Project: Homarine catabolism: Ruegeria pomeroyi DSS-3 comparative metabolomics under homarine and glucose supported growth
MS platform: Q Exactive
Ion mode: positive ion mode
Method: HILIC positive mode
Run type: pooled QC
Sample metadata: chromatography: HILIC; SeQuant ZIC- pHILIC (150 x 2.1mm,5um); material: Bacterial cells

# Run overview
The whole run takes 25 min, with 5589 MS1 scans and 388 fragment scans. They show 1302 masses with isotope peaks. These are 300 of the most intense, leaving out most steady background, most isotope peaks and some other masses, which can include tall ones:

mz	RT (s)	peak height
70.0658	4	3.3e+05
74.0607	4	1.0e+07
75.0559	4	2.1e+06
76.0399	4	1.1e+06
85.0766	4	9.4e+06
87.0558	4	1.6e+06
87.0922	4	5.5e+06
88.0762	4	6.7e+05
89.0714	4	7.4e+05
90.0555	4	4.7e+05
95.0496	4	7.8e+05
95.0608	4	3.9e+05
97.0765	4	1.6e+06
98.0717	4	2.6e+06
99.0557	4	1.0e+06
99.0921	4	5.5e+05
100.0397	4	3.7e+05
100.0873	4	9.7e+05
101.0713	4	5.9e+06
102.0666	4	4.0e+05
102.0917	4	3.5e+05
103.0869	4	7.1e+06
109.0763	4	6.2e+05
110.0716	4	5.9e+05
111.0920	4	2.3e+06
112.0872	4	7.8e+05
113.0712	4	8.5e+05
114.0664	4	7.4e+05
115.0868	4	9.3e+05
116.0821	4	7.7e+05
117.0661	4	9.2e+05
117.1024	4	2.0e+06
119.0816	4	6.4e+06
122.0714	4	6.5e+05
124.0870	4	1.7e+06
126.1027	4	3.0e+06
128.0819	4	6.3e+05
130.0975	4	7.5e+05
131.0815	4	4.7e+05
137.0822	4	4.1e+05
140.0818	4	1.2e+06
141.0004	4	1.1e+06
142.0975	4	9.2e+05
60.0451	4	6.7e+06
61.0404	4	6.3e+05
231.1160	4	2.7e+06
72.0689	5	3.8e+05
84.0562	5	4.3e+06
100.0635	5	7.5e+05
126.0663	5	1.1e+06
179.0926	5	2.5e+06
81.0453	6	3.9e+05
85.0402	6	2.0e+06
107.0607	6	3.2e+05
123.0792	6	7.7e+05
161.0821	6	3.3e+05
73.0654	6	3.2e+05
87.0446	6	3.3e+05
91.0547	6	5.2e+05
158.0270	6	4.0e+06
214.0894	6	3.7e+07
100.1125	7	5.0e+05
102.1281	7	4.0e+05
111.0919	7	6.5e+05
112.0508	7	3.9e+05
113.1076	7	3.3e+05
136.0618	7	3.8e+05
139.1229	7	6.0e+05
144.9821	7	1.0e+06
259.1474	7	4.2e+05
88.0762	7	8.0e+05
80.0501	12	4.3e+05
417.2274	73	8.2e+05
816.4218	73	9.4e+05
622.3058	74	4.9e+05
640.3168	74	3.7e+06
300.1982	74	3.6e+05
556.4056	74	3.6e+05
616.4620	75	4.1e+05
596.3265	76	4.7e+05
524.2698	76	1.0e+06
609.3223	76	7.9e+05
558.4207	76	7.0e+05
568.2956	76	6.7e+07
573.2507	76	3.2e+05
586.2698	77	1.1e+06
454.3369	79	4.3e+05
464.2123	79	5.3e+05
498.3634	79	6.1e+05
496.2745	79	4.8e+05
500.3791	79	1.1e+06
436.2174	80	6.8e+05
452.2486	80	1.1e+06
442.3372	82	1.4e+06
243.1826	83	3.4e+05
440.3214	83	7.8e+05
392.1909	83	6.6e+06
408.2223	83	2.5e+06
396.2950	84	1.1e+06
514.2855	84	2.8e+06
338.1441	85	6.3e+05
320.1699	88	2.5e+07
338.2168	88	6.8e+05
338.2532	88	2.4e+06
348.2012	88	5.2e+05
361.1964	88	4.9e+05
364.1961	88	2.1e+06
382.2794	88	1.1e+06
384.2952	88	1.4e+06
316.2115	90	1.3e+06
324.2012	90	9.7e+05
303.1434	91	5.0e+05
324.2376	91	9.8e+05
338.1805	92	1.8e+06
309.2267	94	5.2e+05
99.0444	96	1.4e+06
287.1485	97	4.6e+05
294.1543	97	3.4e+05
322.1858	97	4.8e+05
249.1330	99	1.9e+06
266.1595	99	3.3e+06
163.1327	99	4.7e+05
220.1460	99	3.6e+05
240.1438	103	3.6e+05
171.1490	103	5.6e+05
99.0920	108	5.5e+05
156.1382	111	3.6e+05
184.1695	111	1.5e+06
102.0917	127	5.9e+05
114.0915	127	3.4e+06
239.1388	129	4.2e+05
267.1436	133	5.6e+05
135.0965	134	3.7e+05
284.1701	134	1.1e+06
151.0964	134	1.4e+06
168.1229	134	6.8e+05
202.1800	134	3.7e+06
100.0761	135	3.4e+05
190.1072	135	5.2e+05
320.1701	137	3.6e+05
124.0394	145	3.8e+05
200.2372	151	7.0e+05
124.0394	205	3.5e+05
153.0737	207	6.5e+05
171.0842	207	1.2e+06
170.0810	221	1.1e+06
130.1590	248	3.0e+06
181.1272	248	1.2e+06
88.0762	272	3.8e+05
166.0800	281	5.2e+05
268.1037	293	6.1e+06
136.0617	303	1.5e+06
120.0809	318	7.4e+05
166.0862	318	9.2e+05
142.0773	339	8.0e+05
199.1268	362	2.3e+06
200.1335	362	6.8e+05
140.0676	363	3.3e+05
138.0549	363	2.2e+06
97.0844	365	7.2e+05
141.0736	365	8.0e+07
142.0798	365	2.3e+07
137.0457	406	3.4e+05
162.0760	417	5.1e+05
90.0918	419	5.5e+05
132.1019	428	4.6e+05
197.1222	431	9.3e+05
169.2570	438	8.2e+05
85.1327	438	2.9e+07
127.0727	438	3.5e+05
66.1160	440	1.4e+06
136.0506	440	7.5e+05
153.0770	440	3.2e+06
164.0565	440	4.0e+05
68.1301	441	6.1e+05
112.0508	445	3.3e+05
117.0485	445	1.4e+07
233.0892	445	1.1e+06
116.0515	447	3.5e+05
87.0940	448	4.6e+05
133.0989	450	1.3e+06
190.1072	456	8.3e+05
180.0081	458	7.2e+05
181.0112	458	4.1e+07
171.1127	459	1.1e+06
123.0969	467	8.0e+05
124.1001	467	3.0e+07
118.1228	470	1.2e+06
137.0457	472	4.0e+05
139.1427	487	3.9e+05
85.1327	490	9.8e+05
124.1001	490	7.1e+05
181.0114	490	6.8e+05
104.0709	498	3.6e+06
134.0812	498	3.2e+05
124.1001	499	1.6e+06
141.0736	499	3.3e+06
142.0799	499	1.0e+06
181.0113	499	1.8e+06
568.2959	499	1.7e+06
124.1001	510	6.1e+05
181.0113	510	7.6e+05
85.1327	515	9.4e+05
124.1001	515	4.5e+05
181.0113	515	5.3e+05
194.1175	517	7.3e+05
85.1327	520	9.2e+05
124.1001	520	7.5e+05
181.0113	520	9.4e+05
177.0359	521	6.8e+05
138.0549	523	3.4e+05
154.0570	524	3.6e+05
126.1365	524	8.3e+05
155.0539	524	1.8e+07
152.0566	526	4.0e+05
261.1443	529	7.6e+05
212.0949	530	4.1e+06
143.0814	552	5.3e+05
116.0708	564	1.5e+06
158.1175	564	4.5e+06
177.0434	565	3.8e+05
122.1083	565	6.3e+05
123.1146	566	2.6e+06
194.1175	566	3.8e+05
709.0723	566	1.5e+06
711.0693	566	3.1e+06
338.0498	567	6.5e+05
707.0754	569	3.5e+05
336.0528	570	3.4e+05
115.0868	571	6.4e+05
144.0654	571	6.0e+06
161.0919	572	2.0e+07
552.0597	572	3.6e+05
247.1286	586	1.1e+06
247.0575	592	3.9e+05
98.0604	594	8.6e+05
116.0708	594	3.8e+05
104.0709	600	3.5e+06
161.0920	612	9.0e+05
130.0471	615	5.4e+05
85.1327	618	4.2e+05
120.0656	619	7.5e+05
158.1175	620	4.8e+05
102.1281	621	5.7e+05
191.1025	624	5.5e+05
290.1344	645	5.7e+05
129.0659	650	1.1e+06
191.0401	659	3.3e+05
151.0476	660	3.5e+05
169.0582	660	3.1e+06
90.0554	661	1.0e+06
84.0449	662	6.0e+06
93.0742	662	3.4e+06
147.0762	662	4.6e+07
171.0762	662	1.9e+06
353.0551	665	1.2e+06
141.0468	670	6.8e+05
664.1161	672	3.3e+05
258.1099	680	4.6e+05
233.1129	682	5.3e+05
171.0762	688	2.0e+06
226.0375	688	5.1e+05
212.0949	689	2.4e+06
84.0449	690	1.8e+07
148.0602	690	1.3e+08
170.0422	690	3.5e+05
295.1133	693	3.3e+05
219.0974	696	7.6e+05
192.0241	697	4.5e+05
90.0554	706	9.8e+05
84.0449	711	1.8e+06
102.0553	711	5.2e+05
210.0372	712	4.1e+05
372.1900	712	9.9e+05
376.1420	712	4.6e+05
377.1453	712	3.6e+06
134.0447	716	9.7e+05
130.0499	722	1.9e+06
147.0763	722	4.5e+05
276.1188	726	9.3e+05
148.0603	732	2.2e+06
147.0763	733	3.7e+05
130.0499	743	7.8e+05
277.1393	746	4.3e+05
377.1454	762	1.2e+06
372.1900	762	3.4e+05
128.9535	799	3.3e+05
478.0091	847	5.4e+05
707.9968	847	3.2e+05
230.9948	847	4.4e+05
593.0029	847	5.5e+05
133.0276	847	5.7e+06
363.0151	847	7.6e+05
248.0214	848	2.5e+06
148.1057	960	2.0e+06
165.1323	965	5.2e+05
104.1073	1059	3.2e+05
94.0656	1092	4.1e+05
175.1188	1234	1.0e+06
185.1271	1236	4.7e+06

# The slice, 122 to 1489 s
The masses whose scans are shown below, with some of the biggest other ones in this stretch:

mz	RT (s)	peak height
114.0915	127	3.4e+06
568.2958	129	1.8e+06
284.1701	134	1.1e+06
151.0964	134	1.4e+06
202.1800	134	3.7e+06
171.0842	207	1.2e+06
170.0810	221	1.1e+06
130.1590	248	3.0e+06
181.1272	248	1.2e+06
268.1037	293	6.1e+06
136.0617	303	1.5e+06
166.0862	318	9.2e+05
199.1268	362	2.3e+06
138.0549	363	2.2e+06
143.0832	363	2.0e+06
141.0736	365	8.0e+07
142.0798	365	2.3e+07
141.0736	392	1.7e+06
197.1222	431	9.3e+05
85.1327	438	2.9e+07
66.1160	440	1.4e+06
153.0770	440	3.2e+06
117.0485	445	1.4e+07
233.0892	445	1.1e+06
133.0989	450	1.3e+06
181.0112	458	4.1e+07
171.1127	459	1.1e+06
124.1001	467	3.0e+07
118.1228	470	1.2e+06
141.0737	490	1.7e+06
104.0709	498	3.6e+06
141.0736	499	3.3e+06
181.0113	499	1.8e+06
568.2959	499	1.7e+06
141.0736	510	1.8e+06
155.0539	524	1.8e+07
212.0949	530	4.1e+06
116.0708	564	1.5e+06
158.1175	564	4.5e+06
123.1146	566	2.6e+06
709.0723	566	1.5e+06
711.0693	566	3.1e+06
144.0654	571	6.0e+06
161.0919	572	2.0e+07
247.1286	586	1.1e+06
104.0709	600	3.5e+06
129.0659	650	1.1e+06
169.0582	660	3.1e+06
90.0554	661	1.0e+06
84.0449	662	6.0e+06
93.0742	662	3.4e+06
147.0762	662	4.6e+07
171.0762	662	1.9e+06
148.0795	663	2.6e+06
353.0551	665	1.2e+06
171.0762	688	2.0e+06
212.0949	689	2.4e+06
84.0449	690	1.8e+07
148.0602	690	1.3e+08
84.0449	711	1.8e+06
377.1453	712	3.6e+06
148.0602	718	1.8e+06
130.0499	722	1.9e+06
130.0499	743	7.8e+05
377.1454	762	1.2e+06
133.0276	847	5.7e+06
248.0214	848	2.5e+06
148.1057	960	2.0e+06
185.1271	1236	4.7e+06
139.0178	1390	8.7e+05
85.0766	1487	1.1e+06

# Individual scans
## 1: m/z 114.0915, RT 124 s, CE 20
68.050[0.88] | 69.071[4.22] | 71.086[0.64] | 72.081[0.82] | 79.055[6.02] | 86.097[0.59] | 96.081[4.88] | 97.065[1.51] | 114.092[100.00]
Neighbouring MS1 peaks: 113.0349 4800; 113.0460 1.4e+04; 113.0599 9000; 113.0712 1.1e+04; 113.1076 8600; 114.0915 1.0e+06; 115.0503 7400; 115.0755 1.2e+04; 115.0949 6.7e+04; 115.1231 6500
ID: [M+H]+ of C6H11NO, probably Caprolactam, OC1=NCCCCC1. Estimated probability 0.72.
Chance of each structure for C6H11NO [M+H]+: Caprolactam, OC1=NCCCCC1, p=0.72; other, p=0.28
Peaks: 114.092 C6H12NO+ precursor; 97.065 C6H9O+ loss of NH3; 96.081 C6H10N+ loss of H2O; 86.097 C5H12N+ loss of CO; 79.055 C6H7+ loss of H2O + NH3; 72.081 C4H10N+ loss of C2H2O; 71.086 C5H11+ loss of HNCO; 69.071 C5H9+ loss of CH3NO; 68.050 C4H6N+ loss of C2H6O

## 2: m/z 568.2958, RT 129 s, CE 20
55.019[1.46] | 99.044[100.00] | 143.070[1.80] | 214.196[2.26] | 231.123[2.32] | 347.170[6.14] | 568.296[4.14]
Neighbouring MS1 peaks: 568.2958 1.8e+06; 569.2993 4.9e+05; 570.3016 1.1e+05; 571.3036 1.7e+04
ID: Ion C25H46NO13+, likely [M+NH4]+ of C25H42O13; structure open. Estimated probability 0.86.
Peaks: 568.296 C25H46NO13+ precursor; 347.170 C16H27O8+; 99.044 C5H7O2+

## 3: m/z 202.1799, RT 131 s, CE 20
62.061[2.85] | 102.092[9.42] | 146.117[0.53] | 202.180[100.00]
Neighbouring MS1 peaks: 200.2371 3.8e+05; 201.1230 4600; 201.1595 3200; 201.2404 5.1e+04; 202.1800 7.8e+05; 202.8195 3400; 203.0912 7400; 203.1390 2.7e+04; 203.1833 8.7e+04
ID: [M+H]+ of C11H23NO2, probably 4-Hydroxy-1-(2-hydroxyethyl)-2,2,6,6-tetramethylpiperidine, CC1(C)CC(O)CC(C)(C)N1CCO. Estimated probability 0.78. Class: Piperidines.
Chance of each structure for C11H23NO2 [M+H]+: 4-Hydroxy-1-(2-hydroxyethyl)-2,2,6,6-tetramethylpiperidine, CC1(C)CC(O)CC(C)(C)N1CCO, p=0.78; 1-(2-hydroxyethyl)-2,2,5,6-tetramethylpiperidin-4-ol, CC1C(O)CC(C)(C)N(CCO)C1C, p=0.04; 1-(2-hydroxyethyl)-2,2,5,5-tetramethylpiperidin-4-ol, CC1(C)CN(CCO)C(C)(C)CC1O, p=0.04; other, p=0.14
Peaks: 202.180 C11H24NO2+ precursor; 146.117 C7H16NO2+ loss of C4H8; 102.092 C5H12NO+; 62.061 C2H8NO+

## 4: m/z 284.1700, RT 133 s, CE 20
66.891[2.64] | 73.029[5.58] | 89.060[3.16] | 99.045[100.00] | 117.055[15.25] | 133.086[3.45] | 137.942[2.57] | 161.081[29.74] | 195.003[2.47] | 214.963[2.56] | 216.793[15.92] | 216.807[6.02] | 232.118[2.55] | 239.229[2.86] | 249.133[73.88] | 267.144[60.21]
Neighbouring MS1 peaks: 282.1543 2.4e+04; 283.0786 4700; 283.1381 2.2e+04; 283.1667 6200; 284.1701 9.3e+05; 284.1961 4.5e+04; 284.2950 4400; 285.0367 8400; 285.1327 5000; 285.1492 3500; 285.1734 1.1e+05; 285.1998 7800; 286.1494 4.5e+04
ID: Ion C11H26NO7+, likely [M+NH4]+ of C11H22O7; structure open. Estimated probability 0.96.
Chance of each structure for C11H22O7 [M+NH4]+: O=C(O)CCOCCOCCOCCOCCO (in silico), p=0.10; O=C(CCOCCOCCOCCO)OCCO (in silico), p=0.05; other, p=0.85
Peaks: 267.144 C11H23O7+ loss of NH3; 249.133 C11H21O6+ loss of H2O + NH3; 117.055 C5H9O3+; 99.045 C5H7O2+; 73.029 C3H5O2+

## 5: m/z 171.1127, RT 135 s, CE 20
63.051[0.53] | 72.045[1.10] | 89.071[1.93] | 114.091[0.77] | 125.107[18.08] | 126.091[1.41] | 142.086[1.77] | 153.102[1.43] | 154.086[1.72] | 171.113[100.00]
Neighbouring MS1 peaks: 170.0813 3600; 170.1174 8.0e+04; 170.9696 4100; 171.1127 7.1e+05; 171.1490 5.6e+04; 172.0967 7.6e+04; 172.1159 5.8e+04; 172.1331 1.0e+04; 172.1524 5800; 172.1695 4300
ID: Composition C8H15N2O2+; not identified further. Estimated probability 0.99.
Peaks: 171.113 C8H15N2O2+ precursor; 154.086 C8H12NO2+ loss of NH3; 153.102 C8H13N2O+ loss of H2O; 142.086 C7H12NO2+ loss of CH3N; 126.091 C7H12NO+ loss of CH3NO; 125.107 C7H13N2+ loss of CH2O2; 114.091 C6H12NO+ loss of C2H3NO; 89.071 C3H9N2O+ loss of C5H6O; 72.045 C3H6NO+ loss of C5H9NO

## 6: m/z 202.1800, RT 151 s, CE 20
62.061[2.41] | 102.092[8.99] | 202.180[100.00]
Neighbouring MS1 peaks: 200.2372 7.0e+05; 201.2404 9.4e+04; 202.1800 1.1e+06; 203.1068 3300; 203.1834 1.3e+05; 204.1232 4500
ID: Tentatively 4-Hydroxy-1-(2-hydroxyethyl)-2,2,6,6-tetramethylpiperidine, CC1(C)CC(O)CC(C)(C)N1CCO (C11H23NO2, [M+H]+). Estimated probability 0.57.
Chance of each structure for C11H23NO2 [M+H]+: 4-Hydroxy-1-(2-hydroxyethyl)-2,2,6,6-tetramethylpiperidine, CC1(C)CC(O)CC(C)(C)N1CCO, p=0.57; other, p=0.43
Peaks: 202.180 C11H24NO2+ precursor; 102.092 C5H12NO+; 62.061 C2H8NO+

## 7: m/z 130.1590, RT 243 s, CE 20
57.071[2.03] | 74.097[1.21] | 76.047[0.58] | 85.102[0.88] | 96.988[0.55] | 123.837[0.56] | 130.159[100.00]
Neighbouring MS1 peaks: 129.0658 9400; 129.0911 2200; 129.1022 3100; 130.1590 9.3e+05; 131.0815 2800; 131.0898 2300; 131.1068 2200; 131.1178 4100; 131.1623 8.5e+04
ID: Composition C8H20N+; not identified further. Estimated probability 1.00. Class: Organonitrogen compounds.
Peaks: 130.159 C8H20N+ precursor; 85.102 C6H13+ loss of C2H7N; 74.097 C4H12N+ loss of C4H8; 57.071 C4H9+ loss of C4H11N

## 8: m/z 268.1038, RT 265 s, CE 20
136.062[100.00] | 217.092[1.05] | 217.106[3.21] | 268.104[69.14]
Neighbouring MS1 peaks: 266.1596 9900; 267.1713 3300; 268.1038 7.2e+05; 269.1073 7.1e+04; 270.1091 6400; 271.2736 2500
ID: Composition C10H14N5O4+; not identified further. Estimated probability 0.92.
Chance of each structure for C10H13N5O4 [M+H]+: 2-(hydroxymethyl)-5-(2-imino-1H-purin-9-yl)oxolane-3,4-diol, N=c1nc2c(c[nH]1)ncn2C1OC(CO)C(O)C1O, p=0.24; 2-(6-aminopurin-9-yl)-5-methoxyoxolane-3,4-diol, COC1OC(n2cnc3c(N)ncnc32)C(O)C1O, p=0.09; Adenosine, Nc1ncnc2c1ncn2C1OC(CO)C(O)C1O, p=0.08; Nc1nncc2c1ncn2C1OC(CO)C(O)C1O, p=0.05; other, p=0.54
Peaks: 268.104 C10H14N5O4+ precursor; 136.062 C5H6N5+

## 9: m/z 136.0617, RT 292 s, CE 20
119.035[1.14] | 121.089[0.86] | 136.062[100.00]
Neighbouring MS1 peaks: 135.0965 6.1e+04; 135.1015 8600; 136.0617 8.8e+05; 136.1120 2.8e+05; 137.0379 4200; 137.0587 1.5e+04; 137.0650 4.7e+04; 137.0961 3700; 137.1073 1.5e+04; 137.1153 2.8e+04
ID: Composition C5H6N5+; not identified further. Estimated probability 0.99.
Peaks: 136.062 C5H6N5+ precursor; 119.035 C5H3N4+ loss of NH3

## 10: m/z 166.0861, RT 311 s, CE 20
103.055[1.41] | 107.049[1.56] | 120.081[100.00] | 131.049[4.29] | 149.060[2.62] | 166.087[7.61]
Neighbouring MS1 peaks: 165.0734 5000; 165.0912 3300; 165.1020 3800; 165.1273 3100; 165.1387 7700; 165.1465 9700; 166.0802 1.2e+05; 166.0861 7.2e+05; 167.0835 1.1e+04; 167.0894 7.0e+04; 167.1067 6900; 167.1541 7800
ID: Ion C9H12NO2+, likely [M+H]+ of C9H11NO2; structure open. Estimated probability 1.00.
Chance of each structure: Cinnamic acid, O=C(O)C=Cc1ccccc1 as [M+NH4]+, p=0.16; Phenylalanine, NC(Cc1ccccc1)C(=O)O as [M+H]+, p=0.07; other, p=0.77
Peaks: 166.087 C9H12NO2+ precursor; 131.049 C9H7O+ loss of H2O + NH3; 120.081 C8H10N+ loss of CH2O2

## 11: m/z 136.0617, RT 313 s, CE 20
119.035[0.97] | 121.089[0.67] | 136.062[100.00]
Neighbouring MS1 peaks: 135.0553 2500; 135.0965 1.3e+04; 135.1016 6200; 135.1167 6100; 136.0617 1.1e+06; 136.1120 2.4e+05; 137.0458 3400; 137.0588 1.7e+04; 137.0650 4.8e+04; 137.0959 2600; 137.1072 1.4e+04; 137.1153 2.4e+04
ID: Composition C5H6N5+; not identified further. Estimated probability 0.99.
Peaks: 136.062 C5H6N5+ precursor; 119.035 C5H3N4+ loss of NH3

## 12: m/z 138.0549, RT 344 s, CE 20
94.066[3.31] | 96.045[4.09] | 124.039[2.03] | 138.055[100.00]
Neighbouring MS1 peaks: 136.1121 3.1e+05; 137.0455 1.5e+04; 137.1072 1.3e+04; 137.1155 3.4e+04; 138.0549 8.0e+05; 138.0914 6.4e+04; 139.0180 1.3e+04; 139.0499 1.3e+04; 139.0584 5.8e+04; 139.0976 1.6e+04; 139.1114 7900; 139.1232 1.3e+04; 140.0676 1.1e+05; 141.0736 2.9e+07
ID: Composition C7H8NO2+; not identified further. Estimated probability 1.00.
Peaks: 138.055 C7H8NO2+ precursor; 124.039 C6H6NO2+ loss of CH2; 96.045 C5H6NO+ loss of C2H2O; 94.066 C6H8N+ loss of CO2

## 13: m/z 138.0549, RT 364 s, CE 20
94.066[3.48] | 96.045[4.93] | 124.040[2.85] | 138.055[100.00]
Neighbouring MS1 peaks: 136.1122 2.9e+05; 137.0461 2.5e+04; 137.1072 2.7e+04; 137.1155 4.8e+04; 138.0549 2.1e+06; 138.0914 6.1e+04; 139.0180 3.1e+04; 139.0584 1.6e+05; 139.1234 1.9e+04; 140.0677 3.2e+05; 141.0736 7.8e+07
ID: Composition C7H8NO2+; not identified further. Estimated probability 1.00. Class: Pyridines and derivatives.
Peaks: 138.055 C7H8NO2+ precursor; 124.040 C6H6NO2+ loss of CH2; 96.045 C5H6NO+ loss of C2H2O; 94.066 C6H8N+ loss of CO2

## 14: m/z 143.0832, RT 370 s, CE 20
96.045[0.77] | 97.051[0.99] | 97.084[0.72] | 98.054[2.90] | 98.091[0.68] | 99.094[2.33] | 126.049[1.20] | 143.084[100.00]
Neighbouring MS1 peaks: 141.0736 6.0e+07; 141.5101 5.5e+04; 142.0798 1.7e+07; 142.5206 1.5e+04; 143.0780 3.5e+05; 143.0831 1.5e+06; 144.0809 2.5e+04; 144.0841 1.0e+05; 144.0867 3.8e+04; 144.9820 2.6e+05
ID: Losses from the precursor: CO2 to 99.094. Small ions: 96.045 C5H6NO+.

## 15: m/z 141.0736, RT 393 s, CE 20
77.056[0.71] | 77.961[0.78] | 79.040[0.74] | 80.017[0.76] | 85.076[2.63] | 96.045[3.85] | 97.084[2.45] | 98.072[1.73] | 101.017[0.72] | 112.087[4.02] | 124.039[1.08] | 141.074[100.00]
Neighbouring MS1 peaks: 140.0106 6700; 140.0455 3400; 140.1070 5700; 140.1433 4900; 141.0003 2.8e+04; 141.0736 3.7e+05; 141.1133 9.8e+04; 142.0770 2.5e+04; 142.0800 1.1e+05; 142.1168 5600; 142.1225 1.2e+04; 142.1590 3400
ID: Losses from the precursor: CO2 to 97.084.

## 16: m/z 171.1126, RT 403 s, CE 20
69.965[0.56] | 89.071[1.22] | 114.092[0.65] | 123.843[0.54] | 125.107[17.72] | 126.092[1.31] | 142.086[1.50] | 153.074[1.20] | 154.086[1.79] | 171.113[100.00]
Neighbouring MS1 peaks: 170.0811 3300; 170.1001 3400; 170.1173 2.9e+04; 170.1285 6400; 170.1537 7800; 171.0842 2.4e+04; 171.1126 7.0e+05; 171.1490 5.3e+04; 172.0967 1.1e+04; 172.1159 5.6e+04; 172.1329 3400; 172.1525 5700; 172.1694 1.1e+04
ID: Ion C8H15N2O2+, likely [M+H]+ of C8H14N2O2; structure open. Estimated probability 0.85. Class: Carboxylic acids and derivatives.
Chance of each structure for C8H14N2O2 [M+H]+: CC1=NCCCCC(C(=O)O)N1, p=0.05; 2-amino-4-(3,4-dihydro-2H-pyrrol-5-yl)butanoic acid, NC(CCC1=NCCC1)C(=O)O, p=0.05; other, p=0.90
Peaks: 171.113 C8H15N2O2+ precursor; 154.086 C8H12NO2+ loss of NH3; 142.086 C7H12NO2+ loss of CH3N; 126.092 C7H12NO+ loss of CH3NO; 125.107 C7H13N2+ loss of CH2O2; 89.071 C3H9N2O+ loss of C5H6O

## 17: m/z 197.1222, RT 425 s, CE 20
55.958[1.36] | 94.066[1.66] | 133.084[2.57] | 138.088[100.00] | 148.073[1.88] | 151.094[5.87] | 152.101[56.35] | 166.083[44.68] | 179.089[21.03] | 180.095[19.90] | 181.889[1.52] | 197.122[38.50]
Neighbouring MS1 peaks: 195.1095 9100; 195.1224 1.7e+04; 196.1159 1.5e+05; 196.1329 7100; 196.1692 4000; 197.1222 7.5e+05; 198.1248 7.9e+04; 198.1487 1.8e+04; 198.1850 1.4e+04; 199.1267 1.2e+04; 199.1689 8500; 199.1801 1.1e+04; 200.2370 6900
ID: Losses from the precursor: NH3 to 180.095, CH3NO to 152.101.

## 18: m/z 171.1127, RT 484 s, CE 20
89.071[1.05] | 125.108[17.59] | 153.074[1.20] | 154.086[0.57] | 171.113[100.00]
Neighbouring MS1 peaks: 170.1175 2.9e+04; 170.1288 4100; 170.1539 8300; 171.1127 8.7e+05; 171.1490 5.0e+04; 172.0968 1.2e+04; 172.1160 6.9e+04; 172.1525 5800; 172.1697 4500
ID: Ion C8H15N2O2+, likely [M+H]+ of C8H14N2O2; structure open. Estimated probability 0.84. Class: Carboxylic acids and derivatives.
Peaks: 171.113 C8H15N2O2+ precursor; 125.108 C7H13N2+ loss of CH2O2; 89.071 C3H9N2O+ loss of C5H6O

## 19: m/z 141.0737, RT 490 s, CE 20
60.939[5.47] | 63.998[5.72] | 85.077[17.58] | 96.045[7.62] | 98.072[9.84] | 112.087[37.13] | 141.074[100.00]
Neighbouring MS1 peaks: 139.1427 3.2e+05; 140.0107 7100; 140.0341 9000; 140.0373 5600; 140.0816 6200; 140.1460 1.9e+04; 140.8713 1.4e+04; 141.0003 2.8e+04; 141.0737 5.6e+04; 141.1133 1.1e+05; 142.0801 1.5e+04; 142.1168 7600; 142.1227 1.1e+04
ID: Not annotated. The spectrum may be mixed.

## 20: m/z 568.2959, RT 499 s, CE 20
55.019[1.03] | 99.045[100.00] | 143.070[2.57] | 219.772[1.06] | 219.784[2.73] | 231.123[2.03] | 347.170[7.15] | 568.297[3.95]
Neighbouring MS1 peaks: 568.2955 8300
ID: Ion C25H46NO13+, likely [M+NH4]+ of C25H42O13; structure open. Estimated probability 0.86.
Peaks: 568.297 C25H46NO13+ precursor; 347.170 C16H27O8+; 99.045 C5H7O2+

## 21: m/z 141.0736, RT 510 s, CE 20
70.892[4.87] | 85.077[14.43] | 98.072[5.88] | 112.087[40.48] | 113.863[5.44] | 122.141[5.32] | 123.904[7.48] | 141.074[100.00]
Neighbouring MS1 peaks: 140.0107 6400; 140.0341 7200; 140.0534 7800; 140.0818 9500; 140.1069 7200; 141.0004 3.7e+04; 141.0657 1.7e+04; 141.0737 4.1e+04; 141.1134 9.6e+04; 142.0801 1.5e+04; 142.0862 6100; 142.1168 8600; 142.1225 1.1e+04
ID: No confident match or formula. The spectrum may be mixed.

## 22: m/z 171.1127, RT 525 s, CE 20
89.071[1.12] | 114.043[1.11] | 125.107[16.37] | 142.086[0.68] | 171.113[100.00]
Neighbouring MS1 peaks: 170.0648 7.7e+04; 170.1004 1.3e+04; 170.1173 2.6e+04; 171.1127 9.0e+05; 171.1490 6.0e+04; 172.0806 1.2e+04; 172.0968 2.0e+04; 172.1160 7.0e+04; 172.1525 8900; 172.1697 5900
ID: Ion C8H15N2O2+, likely [M+H]+ of C8H14N2O2; structure open. Estimated probability 0.84. Class: Carboxylic acids and derivatives.
Peaks: 171.113 C8H15N2O2+ precursor; 142.086 C7H12NO2+ loss of CH3N; 125.107 C7H13N2+ loss of CH2O2; 89.071 C3H9N2O+ loss of C5H6O

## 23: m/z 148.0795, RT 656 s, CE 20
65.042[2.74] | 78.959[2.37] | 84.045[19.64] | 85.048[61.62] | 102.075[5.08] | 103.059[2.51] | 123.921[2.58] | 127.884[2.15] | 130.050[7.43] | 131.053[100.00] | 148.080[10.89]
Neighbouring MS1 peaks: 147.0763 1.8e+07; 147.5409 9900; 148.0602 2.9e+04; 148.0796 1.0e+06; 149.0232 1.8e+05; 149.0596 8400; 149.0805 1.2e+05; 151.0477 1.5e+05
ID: Composition C5H11N2O3+; not identified further. What was isolated is the M+1 isotope of that ion.

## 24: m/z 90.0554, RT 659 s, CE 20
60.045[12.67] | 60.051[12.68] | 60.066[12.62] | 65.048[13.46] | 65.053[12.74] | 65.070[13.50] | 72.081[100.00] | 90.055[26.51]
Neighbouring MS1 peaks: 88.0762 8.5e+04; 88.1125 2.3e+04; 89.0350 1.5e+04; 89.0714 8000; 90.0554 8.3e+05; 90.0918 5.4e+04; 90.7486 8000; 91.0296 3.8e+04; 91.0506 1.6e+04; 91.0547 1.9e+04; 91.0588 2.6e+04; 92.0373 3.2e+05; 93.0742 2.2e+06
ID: Losses from the precursor: CH2O to 60.045. Small ions: 60.045 C2H6NO+.

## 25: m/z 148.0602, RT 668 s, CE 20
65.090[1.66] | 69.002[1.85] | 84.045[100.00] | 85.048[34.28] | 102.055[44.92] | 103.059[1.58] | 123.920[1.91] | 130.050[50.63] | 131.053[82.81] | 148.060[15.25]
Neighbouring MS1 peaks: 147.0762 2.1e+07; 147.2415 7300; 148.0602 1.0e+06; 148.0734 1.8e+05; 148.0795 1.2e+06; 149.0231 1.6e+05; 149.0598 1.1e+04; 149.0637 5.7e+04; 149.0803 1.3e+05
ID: Likely glutamic acid, NC(CCC(=O)O)C(=O)O or a close isomer (C5H9NO4, [M+H]+). Estimated probability 0.73. Class: Carboxylic acids and derivatives. The spectrum may be mixed.
Chance of each structure for C5H9NO4 [M+H]+: glutamic acid, NC(CCC(=O)O)C(=O)O, p=0.46; other, p=0.54
Peaks: 148.060 C5H10NO4+ precursor; 130.050 C5H8NO3+ loss of H2O; 102.055 C4H8NO2+ loss of CH2O2; 84.045 C4H6NO+ loss of CH2O2 + H2O

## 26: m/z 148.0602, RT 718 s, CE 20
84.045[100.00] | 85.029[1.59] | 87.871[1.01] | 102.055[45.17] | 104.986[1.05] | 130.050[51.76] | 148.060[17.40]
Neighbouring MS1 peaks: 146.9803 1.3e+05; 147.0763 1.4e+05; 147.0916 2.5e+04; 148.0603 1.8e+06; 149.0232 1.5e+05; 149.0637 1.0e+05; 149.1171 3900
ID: Tentatively glutamic acid, NC(CCC(=O)O)C(=O)O (C5H9NO4, [M+H]+). Estimated probability 0.62. Class: Carboxylic acids and derivatives.
Chance of each structure for C5H9NO4 [M+H]+: glutamic acid, NC(CCC(=O)O)C(=O)O, p=0.62; other, p=0.38
Peaks: 148.060 C5H10NO4+ precursor; 130.050 C5H8NO3+ loss of H2O; 102.055 C4H8NO2+ loss of CH2O2; 84.045 C4H6NO+ loss of CH2O2 + H2O

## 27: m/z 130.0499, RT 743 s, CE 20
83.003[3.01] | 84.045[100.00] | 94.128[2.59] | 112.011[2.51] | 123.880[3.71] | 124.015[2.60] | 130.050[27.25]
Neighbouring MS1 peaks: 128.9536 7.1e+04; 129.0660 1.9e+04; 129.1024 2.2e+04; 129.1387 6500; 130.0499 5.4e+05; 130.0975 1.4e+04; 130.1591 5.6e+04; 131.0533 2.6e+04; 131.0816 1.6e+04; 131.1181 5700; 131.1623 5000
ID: Ion C5H8NO3+, likely [M+H]+ of C5H7NO3; structure open. Estimated probability 0.70.
Chance of each structure for C5H7NO3 [M+H]+: Pyroglutamic acid, O=C1CCC(C(=O)O)N1, p=0.18; other, p=0.82
Peaks: 130.050 C5H8NO3+ precursor; 84.045 C4H6NO+ loss of CH2O2

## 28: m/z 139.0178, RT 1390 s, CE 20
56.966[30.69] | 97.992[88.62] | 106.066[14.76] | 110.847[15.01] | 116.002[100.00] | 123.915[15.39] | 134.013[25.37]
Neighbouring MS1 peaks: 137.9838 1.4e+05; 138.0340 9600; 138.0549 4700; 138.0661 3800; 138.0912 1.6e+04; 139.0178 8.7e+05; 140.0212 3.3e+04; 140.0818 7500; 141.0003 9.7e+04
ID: Probably not a sample metabolite as such: calcium adduct ion, CaC4H7N2O+. Estimated probability 0.59.

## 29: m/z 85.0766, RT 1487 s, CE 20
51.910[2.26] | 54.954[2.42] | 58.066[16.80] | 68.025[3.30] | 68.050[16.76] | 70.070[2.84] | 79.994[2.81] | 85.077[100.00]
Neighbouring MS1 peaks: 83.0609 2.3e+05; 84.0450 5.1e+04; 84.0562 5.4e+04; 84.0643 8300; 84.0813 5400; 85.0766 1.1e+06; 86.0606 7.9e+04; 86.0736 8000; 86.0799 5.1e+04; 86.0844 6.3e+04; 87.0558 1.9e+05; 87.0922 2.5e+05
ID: Losses from the precursor: NH3 to 68.050, HCN to 58.066.

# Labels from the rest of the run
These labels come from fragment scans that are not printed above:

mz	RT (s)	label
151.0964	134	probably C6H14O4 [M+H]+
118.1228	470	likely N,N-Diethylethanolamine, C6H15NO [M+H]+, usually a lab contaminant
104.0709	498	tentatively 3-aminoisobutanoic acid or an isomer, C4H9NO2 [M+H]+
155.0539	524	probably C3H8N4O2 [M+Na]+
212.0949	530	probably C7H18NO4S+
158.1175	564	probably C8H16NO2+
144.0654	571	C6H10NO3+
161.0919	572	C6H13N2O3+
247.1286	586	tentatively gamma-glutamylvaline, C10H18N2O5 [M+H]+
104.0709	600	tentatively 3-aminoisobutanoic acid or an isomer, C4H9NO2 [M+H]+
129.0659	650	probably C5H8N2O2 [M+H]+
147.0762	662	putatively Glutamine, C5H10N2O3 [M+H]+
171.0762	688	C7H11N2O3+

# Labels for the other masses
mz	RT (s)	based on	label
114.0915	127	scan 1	likely Caprolactam, C6H11NO [M+H]+, usually a lab contaminant
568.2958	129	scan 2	probably C25H42O13 [M+NH4]+
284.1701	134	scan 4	probably C11H22O7 [M+NH4]+, in a PEG-type series, so probably a contaminant
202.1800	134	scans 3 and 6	likely 4-Hydroxy-1-(2-hydroxyethyl)-2,2,6,6-tetramethylpiperidine, C11H23NO2 [M+H]+, usually a lab contaminant
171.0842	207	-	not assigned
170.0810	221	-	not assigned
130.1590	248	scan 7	C8H20N+
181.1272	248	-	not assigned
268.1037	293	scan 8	C10H14N5O4+
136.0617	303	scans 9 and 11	C5H6N5+
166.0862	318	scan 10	probably C9H11NO2 [M+H]+
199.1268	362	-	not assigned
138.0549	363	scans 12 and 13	C7H8NO2+
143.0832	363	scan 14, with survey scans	probably an isotope peak of 142.0798
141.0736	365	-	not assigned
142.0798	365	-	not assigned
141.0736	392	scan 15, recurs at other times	not assigned (perhaps background, or a peak's tail)
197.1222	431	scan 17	not assigned
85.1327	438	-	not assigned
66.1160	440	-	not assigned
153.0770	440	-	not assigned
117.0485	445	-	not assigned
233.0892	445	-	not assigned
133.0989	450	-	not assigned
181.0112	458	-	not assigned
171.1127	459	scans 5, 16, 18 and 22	probably C8H14N2O2 [M+H]+
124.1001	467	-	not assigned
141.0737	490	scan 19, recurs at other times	not assigned (perhaps background, or a peak's tail)
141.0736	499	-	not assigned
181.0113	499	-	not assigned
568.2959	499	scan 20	probably C25H42O13 [M+NH4]+
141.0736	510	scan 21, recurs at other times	not assigned (perhaps background, or a peak's tail)
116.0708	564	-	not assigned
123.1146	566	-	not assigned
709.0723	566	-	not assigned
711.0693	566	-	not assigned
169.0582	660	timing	probably [M+Na]+ of the molecule that gives 147.0762 (putatively Glutamine)
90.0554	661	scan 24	not assigned
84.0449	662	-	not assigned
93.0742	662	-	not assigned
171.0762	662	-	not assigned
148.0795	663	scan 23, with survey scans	probably an isotope peak of 147.0762
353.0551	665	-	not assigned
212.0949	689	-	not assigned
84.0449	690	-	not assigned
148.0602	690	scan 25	likely glutamic acid or an isomer, C5H9NO4 [M+H]+ (the spectrum may be mixed)
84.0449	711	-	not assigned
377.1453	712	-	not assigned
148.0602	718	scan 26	tentatively glutamic acid, C5H9NO4 [M+H]+
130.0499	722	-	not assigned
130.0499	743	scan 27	probably C5H7NO3 [M+H]+
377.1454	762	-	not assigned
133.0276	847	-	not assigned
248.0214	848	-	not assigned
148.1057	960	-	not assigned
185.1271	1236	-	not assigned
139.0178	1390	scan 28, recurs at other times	probably a calcium adduct ion (perhaps background, or a peak's tail)
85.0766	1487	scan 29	not assigned

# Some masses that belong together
- At 662 s, 2 masses probably come from one molecule, putatively Glutamine (C5H10N2O3): 147.0762 [M+H]+ and 169.0582 [M+Na]+.